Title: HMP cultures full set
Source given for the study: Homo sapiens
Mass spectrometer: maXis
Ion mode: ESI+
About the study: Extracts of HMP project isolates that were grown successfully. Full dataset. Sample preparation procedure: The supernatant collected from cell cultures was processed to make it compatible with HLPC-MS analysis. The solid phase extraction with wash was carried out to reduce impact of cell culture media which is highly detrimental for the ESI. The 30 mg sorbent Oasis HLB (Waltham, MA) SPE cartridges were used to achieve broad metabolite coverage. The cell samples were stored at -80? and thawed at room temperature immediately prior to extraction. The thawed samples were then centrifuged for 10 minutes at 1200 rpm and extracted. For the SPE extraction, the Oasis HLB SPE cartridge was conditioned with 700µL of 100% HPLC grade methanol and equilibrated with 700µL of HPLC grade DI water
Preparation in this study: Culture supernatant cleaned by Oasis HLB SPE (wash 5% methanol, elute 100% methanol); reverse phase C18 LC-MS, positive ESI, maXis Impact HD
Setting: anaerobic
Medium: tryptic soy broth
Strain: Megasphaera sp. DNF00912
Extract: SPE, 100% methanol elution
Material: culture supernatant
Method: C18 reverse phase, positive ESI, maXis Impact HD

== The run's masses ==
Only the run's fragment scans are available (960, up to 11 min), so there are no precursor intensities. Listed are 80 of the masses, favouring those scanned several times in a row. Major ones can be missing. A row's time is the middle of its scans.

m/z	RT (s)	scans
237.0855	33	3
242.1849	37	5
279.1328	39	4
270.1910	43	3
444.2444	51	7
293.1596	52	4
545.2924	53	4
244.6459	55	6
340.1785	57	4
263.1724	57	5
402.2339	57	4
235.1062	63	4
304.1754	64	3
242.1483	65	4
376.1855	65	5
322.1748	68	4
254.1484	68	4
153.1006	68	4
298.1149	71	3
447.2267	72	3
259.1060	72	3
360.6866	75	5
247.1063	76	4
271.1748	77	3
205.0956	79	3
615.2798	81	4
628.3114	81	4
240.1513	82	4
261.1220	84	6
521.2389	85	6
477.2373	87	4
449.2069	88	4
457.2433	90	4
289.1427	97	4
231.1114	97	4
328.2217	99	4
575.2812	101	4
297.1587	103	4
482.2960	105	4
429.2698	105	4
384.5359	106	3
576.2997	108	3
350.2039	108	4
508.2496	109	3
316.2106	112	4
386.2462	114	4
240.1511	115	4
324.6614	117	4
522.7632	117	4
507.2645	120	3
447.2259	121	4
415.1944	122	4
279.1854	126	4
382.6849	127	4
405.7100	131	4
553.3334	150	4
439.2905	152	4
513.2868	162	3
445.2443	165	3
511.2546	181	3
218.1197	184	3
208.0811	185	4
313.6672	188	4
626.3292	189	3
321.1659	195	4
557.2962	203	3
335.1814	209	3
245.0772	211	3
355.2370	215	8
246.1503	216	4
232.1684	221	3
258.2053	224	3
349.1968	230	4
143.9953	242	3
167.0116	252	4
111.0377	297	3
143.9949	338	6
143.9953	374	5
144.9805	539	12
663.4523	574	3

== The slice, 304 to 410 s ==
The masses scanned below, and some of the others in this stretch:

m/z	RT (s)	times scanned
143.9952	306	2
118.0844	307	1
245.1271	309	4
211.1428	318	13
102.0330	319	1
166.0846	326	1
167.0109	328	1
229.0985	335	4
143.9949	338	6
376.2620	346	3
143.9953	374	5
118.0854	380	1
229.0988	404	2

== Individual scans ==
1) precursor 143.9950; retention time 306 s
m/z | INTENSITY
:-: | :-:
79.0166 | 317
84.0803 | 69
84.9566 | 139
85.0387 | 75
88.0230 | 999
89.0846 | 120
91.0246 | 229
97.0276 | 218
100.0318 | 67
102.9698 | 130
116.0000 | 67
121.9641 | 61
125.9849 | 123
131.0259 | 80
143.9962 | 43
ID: Losses from the precursor: H2O to 125.9849. By mass alone: 79.0166 C5H3O+.

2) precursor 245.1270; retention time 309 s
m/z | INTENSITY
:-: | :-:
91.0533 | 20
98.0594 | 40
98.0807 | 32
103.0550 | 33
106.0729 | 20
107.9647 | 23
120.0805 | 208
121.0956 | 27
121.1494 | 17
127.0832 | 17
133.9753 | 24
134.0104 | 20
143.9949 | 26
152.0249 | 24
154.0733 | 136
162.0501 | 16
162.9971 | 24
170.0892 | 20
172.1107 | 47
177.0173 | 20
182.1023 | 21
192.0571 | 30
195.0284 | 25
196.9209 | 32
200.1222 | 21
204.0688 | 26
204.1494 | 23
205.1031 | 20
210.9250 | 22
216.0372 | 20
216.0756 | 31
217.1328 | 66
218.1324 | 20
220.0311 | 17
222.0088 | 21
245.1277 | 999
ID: C14H17N2O2+; most likely C14H16N2O2 as [M+H]+. No structure assigned.

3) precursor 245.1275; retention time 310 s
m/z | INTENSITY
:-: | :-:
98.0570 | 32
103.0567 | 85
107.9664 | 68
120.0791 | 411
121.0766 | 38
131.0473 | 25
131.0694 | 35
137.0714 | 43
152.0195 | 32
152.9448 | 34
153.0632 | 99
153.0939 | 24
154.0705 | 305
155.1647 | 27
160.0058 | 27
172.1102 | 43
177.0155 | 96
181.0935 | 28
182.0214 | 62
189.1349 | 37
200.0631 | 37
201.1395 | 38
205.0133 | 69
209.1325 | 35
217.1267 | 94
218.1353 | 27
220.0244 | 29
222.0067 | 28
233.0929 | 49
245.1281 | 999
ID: By mass alone: 172.1102 C12H14N+.

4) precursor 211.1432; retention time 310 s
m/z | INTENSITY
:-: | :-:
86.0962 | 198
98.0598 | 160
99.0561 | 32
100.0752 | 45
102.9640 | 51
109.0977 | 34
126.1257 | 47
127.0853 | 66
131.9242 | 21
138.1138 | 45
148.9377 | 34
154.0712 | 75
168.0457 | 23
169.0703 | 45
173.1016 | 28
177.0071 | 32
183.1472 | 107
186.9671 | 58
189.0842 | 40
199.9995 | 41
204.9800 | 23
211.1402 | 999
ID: Losses from the precursor: CO to 183.1472. By mass alone: 126.1257 C8H16N+, 100.0752 C5H10NO+, 98.0598 C5H8NO+, 86.0962 C5H12N+. Formula candidates: C11H19N2O2+, score 0.40.

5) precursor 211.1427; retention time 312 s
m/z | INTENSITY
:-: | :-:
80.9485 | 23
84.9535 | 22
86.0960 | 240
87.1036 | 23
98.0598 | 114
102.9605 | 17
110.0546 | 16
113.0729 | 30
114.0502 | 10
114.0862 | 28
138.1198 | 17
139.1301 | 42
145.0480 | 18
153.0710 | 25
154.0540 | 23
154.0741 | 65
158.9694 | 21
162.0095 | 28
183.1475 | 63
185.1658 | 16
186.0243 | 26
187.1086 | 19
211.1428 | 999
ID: Losses from the precursor: CO to 183.1475. C11H19N2O2+; most likely C11H18N2O2 as [M+H]+. No structure assigned. Confidence 0.86. Class: Carboxylic acids and derivatives.
Structure candidates for C11H18N2O2 [M+H]+, most likely first: Cyclo(proline-leucine), CC(C)CC1NC(=O)C2CCCN2C1=O 0.18 | CCCCC1NC(=O)C2CCCN2C1=O 0.05 | none of these 0.77

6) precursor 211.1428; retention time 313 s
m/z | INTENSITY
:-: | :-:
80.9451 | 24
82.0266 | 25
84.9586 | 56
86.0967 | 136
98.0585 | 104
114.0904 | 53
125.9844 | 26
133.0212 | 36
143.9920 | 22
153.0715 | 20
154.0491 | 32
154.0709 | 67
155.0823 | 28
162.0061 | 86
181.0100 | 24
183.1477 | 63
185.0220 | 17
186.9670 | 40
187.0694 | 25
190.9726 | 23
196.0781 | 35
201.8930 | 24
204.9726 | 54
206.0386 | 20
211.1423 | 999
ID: Losses from the precursor: CO to 183.1477. Peaks explained: 183.1477 C10H19N2O+, 114.0904 C6H12NO+, 98.0585 C5H8NO+. Composition C11H19N2O2+; not identified further.

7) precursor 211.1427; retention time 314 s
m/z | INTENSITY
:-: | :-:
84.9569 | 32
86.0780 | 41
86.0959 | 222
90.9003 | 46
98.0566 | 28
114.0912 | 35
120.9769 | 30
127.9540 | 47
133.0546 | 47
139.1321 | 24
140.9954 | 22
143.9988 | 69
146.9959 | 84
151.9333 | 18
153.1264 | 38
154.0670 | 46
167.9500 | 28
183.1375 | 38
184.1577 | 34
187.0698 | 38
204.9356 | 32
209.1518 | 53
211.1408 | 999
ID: Fragments: 153.1264 C10H17O+, 86.0959 C5H12N+. C11H19N2O2+; most likely C11H18N2O2 as [M+H]+. No structure assigned.

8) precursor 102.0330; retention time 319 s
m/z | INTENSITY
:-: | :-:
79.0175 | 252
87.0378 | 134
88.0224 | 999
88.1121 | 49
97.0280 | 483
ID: No confident match or formula.

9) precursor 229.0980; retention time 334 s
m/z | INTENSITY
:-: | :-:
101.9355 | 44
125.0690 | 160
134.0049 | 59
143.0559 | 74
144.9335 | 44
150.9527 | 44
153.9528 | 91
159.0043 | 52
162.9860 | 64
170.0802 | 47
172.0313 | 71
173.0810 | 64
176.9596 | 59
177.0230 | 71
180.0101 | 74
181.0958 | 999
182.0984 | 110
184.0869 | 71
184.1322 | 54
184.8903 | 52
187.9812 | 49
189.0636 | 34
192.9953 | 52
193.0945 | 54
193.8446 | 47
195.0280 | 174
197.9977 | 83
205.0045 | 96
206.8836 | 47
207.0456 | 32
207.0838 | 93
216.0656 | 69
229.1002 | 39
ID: Ion formula probably C10H17N2O2S+. The call may need more than this one scan. Confidence 0.80.

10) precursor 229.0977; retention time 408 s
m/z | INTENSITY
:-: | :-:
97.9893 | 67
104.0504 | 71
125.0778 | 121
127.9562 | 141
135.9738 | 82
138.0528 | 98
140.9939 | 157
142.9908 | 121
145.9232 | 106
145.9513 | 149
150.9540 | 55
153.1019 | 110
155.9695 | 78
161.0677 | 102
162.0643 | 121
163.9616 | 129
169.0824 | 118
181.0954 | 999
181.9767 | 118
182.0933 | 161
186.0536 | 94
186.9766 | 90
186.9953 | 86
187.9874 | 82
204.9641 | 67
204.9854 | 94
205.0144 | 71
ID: Ion formula probably C10H17N2O2S+. The call may need more than this one scan. Some main peaks are unassigned, so the spectrum may be mixed.

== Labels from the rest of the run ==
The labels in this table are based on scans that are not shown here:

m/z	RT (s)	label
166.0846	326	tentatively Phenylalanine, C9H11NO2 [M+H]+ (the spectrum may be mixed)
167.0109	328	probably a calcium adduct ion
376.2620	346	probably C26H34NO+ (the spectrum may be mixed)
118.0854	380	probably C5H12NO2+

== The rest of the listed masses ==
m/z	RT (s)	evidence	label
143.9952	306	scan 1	unassigned
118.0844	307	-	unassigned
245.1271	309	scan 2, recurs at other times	probably C14H16N2O2 [M+H]+ (perhaps background, or a peak's tail)
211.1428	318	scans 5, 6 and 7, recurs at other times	probably C11H18N2O2 [M+H]+ (perhaps background, or a peak's tail)
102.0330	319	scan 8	unassigned
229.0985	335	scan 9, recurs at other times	tentatively C10H17N2O2S+ (perhaps background, or a peak's tail)
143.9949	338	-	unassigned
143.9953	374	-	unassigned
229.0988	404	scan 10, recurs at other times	tentatively C10H17N2O2S+ (the spectrum may be mixed) (perhaps background, or a peak's tail)